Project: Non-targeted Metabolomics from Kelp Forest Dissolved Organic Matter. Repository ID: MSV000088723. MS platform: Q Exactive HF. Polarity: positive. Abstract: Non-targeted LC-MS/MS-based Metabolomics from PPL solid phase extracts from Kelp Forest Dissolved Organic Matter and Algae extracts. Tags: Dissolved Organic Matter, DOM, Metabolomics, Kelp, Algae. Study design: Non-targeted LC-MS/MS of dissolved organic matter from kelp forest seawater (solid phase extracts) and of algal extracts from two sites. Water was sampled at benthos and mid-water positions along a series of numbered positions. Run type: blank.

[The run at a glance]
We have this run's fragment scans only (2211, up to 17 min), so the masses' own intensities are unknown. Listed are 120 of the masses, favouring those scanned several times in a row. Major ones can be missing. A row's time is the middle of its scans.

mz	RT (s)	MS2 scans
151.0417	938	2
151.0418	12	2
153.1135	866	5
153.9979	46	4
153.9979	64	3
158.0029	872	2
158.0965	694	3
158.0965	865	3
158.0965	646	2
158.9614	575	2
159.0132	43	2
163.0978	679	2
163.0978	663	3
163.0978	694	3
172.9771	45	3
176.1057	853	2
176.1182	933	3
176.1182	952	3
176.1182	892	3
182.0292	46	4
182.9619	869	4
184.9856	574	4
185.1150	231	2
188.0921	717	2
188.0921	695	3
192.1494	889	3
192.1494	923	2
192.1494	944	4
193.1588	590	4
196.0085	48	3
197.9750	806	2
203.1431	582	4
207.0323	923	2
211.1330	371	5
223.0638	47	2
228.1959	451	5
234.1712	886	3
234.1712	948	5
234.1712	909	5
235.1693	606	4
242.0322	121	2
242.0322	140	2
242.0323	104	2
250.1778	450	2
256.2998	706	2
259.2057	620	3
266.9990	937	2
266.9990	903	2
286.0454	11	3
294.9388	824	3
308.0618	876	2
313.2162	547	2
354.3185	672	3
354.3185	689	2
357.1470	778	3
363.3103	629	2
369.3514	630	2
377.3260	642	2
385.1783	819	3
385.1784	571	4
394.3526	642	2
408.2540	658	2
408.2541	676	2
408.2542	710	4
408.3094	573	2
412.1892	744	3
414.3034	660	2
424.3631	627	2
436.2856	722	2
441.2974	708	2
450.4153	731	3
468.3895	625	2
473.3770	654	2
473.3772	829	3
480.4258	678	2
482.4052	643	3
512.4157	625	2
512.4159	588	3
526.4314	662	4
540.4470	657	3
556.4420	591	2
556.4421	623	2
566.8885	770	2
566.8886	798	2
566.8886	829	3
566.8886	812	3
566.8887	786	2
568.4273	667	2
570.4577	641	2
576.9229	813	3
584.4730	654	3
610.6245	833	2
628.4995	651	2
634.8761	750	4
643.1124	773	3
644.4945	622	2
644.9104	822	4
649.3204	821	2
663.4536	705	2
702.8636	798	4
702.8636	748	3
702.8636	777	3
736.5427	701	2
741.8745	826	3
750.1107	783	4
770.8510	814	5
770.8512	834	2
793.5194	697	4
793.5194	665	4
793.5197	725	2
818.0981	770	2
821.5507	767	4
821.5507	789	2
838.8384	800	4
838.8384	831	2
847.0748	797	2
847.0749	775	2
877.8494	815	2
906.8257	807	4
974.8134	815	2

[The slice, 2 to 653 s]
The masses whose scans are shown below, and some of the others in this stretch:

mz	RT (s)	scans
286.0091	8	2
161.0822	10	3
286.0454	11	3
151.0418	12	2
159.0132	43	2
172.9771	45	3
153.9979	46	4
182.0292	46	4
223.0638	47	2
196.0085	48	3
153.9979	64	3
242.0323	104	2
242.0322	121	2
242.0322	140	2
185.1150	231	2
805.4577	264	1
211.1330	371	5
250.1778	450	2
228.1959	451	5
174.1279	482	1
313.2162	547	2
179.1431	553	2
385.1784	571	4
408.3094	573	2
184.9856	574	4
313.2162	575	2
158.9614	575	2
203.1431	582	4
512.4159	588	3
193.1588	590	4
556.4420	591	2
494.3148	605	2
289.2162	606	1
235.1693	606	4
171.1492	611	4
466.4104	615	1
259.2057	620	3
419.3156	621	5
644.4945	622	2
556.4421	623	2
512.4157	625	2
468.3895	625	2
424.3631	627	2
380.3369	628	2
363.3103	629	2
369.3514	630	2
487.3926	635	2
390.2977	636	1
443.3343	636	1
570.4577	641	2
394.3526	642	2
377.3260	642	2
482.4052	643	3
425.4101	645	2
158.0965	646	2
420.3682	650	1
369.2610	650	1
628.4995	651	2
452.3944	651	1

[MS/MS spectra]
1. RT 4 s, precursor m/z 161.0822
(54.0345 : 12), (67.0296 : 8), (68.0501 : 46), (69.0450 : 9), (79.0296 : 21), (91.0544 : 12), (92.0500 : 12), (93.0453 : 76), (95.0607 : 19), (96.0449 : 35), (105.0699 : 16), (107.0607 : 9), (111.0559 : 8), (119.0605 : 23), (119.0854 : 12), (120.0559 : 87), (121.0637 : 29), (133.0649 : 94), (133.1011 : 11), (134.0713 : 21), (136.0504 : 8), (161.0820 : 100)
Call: Ion formula C8H9N4+; adduct and structure open.
Annotated peaks: 161.0820 precursor; 121.0637 C6H7N3+•; 120.0559 C6H6N3+ (loss of C2H3N); 119.0605 C7H7N2+ (loss of CH2N2); 107.0607 C6H7N2+ (loss of C2H2N2); 95.0607 C5H7N2+ (loss of C3H2N2); 93.0453 C5H5N2+ (loss of C3H4N2); 92.0500 C6H6N+ (loss of C2H3N3); 79.0296 C4H3N2+ (loss of C4H6N2); 69.0450 C3H5N2+ (loss of C5H4N2); 68.0501 C4H6N+ (loss of C4H3N3); 67.0296 C3H3N2+ (loss of C5H6N2); 54.0345 C3H4N+

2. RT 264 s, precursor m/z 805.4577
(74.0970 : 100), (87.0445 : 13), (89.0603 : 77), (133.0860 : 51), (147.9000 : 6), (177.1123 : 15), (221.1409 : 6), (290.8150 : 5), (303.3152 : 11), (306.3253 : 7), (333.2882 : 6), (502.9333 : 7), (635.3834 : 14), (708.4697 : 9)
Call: Unknown.

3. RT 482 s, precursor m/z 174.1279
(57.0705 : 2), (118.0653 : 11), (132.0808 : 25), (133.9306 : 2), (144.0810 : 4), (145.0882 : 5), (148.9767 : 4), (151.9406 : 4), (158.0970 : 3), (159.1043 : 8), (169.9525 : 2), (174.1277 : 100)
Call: Likely 2,2,4-Trimethyl-1,2-dihydroquinoline, CC1=CC(C)(C)Nc2ccccc21 or a close isomer (C12H15N, [M+H]+). Likely class: Quinolines and derivatives.
Candidates for C12H15N [M+H]+, with the chance of each: 2,2,4-Trimethyl-1,2-dihydroquinoline, CC1=CC(C)(C)Nc2ccccc21 43%; none of these 57%
Annotated peaks: 174.1277 precursor; 159.1043 C11H13N+•; 158.0970 C11H12N+ (loss of CH4); 145.0882 C10H11N+•; 144.0810 C10H10N+ (loss of C2H6); 132.0808 C9H10N+ (loss of C3H6); 118.0653 C8H8N+ (loss of C4H8); 57.0705 C4H9+

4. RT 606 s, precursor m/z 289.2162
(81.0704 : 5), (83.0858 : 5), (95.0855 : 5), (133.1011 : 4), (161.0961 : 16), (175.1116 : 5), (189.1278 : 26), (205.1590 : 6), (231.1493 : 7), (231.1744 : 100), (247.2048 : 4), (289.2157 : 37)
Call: Ion C19H29O2+, likely [M+H]+ of C19H28O2; structure open.
Candidates for C19H28O2 [M+H]+, with the chance of each: CC1COC(C)(c2ccc3c(c2)C(C)(C)CCC3(C)C)O1 22%; Cc1cc2c(cc1C1OCC(C)O1)C(C)(C)CCC2(C)C 7%; 1-[2,4,6-tri(propan-2-yl)phenyl]butane-1,3-dione, CC(=O)CC(=O)c1c(C(C)C)cc(C(C)C)cc1C(C)C 5%; none of these 66%
Annotated peaks: 289.2157 precursor; 231.1744 C16H23O+ (loss of C3H6O); 205.1590 C14H21O+ (loss of C5H8O); 189.1278 C13H17O+; 175.1116 C12H15O+; 161.0961 C11H13O+; 133.1011 C10H13+; 95.0855 C7H11+; 83.0858 C6H11+; 81.0704 C6H9+

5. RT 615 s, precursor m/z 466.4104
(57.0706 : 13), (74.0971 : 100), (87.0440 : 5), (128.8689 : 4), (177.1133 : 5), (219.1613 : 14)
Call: Unknown.

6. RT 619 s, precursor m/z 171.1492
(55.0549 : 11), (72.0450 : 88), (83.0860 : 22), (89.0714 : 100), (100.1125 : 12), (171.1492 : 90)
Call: Ion C9H19N2O+, likely [M+H]+ of C9H18N2O; structure open.
Candidates for C9H18N2O [M+H]+, with the chance of each: 3-Cyclohexyl-1,1-dimethylurea, CN(C)C(=O)NC1CCCCC1 14%; none of these 86%
Annotated peaks: 171.1492 precursor; 100.1125 C6H14N+ (loss of C3H5NO); 89.0714 C3H9N2O+ (loss of C6H10); 83.0860 C6H11+ (loss of C3H8N2O); 72.0450 C3H6NO+ (loss of C6H13N); 55.0549 C4H7+

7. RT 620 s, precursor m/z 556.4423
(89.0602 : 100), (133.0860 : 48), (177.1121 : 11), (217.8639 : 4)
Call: Tentatively Octaethylene glycol monododecyl ether, CCCCCCCCCCCCOCCOCCOCCOCCOCCOCCOCCOCCO or a related isomer (C28H58O9, [M+NH4]+). Likely class: Organooxygen compounds.
Annotated peaks: 177.1121 C8H17O4+; 133.0860 C6H13O3+; 89.0602 C4H9O2+

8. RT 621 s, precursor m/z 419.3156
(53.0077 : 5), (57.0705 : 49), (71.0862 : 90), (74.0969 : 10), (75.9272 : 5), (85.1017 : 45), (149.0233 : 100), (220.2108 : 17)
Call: Ion C26H43O4+, likely [M+H]+ of C26H42O4; structure open.
Annotated peaks: 149.0233 C8H5O3+; 85.1017 C6H13+; 71.0862 C5H11+; 57.0705 C4H9+

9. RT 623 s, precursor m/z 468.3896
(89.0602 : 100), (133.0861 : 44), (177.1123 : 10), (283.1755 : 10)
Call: Ion C24H54NO7+, likely [M+NH4]+ of C24H50O7; structure open.
Candidates for C24H50O7 [M+NH4]+, with the chance of each: Hexaethylene glycol monododecyl ether, CCCCCCCCCCCCOCCOCCOCCOCCOCCOCCO 15%; CCCCCCCCCCC(C)OCCOCCOCCOCCOCCOCCO (in silico) 5%; CCCCCCCC(CCCC)OCCOCCOCCOCCOCCOCCO 4%; none of these 76%
Annotated peaks: 283.1755 C12H27O7+

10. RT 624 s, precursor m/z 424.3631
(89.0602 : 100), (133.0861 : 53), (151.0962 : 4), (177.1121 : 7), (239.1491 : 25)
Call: Likely Laureth-5, CCCCCCCCCCCCOCCOCCOCCOCCOCCO or a close isomer (C22H46O6, [M+NH4]+).
Candidates for C22H46O6 [M+NH4]+, with the chance of each: Laureth-5, CCCCCCCCCCCCOCCOCCOCCOCCOCCO 49%; CCCCCCCCCCC(C)OCCOCCOCCOCCOCCO 17%; CCCCCCCCCC(CC)OCCOCCOCCOCCOCCO 9%; CCCCCCCC(CCCC)OCCOCCOCCOCCOCCO 4%; none of these 21%
Annotated peaks: 239.1491 C10H23O6+; 151.0962 C6H15O4+

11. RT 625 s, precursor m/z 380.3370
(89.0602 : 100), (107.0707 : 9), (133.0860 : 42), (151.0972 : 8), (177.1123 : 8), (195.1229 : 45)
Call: Tentatively 3,6,9,12-Tetraoxatetracosan-1-ol, CCCCCCCCCCCCOCCOCCOCCOCCO or a related isomer (C20H42O5, [M+NH4]+). Likely class: Organooxygen compounds.
Annotated peaks: 195.1229 C8H19O5+; 151.0972 C6H15O4+; 107.0707 C4H11O3+

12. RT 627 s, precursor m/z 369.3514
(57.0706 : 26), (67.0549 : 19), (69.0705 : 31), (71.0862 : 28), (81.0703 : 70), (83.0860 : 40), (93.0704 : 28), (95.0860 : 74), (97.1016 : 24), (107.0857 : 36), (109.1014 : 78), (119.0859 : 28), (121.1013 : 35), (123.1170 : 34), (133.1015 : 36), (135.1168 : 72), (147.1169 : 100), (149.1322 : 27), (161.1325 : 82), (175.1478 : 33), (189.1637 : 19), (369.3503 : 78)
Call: Not annotated.

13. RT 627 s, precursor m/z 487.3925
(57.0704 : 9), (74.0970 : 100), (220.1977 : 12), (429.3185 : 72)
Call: No annotation.

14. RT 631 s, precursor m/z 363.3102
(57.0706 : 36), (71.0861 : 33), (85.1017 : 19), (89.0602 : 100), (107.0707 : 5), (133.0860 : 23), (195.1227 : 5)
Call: Comes out with scan 11, and together they fit one molecule, C20H42O5, as [M+NH4]+ there and [M+H]+ here. C20H42O5, seen as [M+H]+. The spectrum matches 3,6,9,12-Tetraoxatetracosan-1-ol, CCCCCCCCCCCCOCCOCCOCCOCCO (MSI level 2). The spectrum does not place double bonds or branches.
Annotated peaks: 195.1227 C8H19O5+; 107.0707 C4H11O3+; 85.1017 C6H13+; 71.0861 C5H11+; 57.0706 C4H9+

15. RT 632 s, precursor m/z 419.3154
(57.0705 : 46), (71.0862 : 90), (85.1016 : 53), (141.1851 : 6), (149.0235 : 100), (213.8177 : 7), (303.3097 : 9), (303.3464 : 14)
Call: Ion C26H43O4+, likely [M+H]+ of C26H42O4; structure open. Likely class: Benzene and substituted derivatives.
Annotated peaks: 149.0235 C8H5O3+; 85.1016 C6H13+; 71.0862 C5H11+; 57.0705 C4H9+

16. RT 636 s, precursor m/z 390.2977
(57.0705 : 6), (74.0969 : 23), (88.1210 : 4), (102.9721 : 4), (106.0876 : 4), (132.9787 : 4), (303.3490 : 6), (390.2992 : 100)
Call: Unknown.

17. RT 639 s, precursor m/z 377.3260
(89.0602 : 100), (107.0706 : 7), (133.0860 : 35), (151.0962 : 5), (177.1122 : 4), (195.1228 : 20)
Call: Tentatively 2-[2-[2-(2-tridecoxyethoxy)ethoxy]ethoxy]ethanol, CCCCCCCCCCCCCOCCOCCOCCOCCO or a related isomer (C21H44O5, [M+H]+). Likely class: Organooxygen compounds.
Annotated peaks: 195.1228 C8H19O5+; 151.0962 C6H15O4+; 107.0706 C4H11O3+

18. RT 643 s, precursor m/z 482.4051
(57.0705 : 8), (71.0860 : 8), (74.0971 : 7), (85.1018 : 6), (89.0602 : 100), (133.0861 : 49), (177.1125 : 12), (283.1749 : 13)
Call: Ion C25H56NO7+, likely [M+NH4]+ of C25H52O7; structure open. Likely class: Organooxygen compounds.
Candidates for C25H52O7 [M+NH4]+, with the chance of each: CCCCCCCCCCCCCOCCOCCOCCOCCOCCOCCO 27%; CCCCCCCCCCCC(C)OCCOCCOCCOCCOCCOCCO (in silico) 8%; none of these 65%
Annotated peaks: 85.1018 C6H13+; 71.0860 C5H11+; 57.0705 C4H9+

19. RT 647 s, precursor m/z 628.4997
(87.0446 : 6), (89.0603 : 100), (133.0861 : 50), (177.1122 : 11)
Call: Tentatively CCCCCCCCCCCCCCOCCOCCOCCOCCOCCOCCOCCOCCOCCO or a related isomer (C32H66O10, [M+NH4]+). Likely class: Organooxygen compounds.
Annotated peaks: 177.1122 C8H17O4+; 133.0861 C6H13O3+; 89.0603 C4H9O2+; 87.0446 C4H7O2+

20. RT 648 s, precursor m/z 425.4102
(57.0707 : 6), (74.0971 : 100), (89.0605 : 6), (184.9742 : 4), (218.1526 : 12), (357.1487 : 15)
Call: Candidate ion formulas, none certain: C26H53N2O2+ 0.51. Top candidate: [M+H]+ of C26H52N2O2. If C26H53N2O2+: peaks explained: 74.0971 C4H12N+, 57.0707 C4H9+.

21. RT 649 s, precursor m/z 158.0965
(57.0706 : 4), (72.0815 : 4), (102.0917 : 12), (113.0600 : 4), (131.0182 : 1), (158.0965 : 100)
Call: Not annotated.

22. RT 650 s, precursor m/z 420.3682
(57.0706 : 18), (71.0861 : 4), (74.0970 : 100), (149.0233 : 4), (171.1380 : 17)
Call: Tentative composition C23H50NO5+.
Annotated peaks: 171.1380 C10H19O2+; 71.0861 C5H11+; 57.0706 C4H9+

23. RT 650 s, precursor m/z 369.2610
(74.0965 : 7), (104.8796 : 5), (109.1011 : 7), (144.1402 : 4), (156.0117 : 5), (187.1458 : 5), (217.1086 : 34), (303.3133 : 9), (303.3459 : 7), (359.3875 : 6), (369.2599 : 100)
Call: Not annotated.

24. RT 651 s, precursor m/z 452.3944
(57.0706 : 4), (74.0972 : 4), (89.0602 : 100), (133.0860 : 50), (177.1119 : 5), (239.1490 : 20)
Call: Likely CCCCCCCCCCCCCCOCCOCCOCCOCCOCCO or a close isomer (C24H50O6, [M+NH4]+).
Annotated peaks: 239.1490 C10H23O6+; 57.0706 C4H9+

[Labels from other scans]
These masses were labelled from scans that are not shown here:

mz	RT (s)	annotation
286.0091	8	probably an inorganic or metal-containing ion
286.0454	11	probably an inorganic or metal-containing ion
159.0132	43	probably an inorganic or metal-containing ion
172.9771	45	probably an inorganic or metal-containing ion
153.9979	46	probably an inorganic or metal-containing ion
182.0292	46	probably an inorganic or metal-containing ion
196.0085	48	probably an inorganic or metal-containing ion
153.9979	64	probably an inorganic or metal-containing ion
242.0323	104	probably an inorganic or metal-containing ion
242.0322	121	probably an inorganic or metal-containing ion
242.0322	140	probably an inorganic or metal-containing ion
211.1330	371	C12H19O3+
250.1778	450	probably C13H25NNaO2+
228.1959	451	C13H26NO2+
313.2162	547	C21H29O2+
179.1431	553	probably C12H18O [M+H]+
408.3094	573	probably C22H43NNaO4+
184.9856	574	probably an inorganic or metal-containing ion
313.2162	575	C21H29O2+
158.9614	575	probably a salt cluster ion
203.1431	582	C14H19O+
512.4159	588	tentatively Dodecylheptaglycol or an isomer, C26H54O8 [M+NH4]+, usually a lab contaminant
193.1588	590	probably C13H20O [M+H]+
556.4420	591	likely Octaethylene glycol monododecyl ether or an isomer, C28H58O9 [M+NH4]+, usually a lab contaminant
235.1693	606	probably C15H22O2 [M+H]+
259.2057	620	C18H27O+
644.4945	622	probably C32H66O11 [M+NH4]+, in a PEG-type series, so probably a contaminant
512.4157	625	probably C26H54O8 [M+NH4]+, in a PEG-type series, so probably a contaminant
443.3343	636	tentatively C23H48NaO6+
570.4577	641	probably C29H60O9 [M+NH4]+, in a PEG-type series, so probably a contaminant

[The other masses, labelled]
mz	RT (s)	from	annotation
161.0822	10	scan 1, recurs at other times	C8H9N4+ (perhaps background, or a peak's tail)
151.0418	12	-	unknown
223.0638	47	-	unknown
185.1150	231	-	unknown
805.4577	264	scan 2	unknown
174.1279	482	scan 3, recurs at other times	likely 2,2,4-Trimethyl-1,2-dihydroquinoline or an isomer, C12H15N [M+H]+, usually a lab contaminant (perhaps background, or a peak's tail)
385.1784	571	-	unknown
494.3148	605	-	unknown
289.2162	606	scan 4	probably C19H28O2 [M+H]+
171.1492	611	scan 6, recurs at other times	probably C9H18N2O [M+H]+ (perhaps background, or a peak's tail)
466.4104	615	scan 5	unknown
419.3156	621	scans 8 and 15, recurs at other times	probably C26H42O4 [M+H]+ (perhaps background, or a peak's tail)
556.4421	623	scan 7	tentatively Octaethylene glycol monododecyl ether or an isomer, C28H58O9 [M+NH4]+, usually a lab contaminant
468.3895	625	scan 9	probably C24H50O7 [M+NH4]+, in a PEG-type series, so probably a contaminant
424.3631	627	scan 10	likely Laureth-5 or an isomer, C22H46O6 [M+NH4]+, usually a lab contaminant
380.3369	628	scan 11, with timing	probably [M+NH4]+ of the molecule that gives 363.3103 (putatively 3,6,9,12-Tetraoxatetracosan-1-ol or an isomer), usually a lab contaminant
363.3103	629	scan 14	putatively 3,6,9,12-Tetraoxatetracosan-1-ol or an isomer, C20H42O5 [M+H]+, usually a lab contaminant
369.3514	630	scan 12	unknown
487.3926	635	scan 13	unknown
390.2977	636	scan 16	unknown
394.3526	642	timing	probably [M+NH4]+ of the molecule that gives 377.3260 (C21H44O5), usually a lab contaminant
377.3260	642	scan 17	tentatively 2-[2-[2-(2-tridecoxyethoxy)ethoxy]ethoxy]ethanol or an isomer, C21H44O5 [M+H]+, usually a lab contaminant
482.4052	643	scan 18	probably C25H52O7 [M+NH4]+, in a PEG-type series, so probably a contaminant
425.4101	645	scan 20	unknown
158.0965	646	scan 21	unknown
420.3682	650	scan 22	tentatively C23H50NO5+
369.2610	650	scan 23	unknown
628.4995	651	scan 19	tentatively CCCCCCCCCCCCCCOCCOCCOCCOCCOCCOCCOCCOCCOCCO or an isomer, C32H66O10 [M+NH4]+, usually a lab contaminant
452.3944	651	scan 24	likely CCCCCCCCCCCCCCOCCOCCOCCOCCOCCO or an isomer, C24H50O6 [M+NH4]+, usually a lab contaminant

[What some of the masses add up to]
- At 629 s, 2 masses probably come from one molecule, putatively 3,6,9,12-Tetraoxatetracosan-1-ol or an isomer (C20H42O5), usually a lab contaminant: 363.3103 [M+H]+ and 380.3369 [M+NH4]+.
- At 642 s, 2 masses probably come from one molecule, tentatively 2-[2-[2-(2-tridecoxyethoxy)ethoxy]ethoxy]ethanol or an isomer (C21H44O5), usually a lab contaminant: 377.3260 [M+H]+ and 394.3526 [M+NH4]+.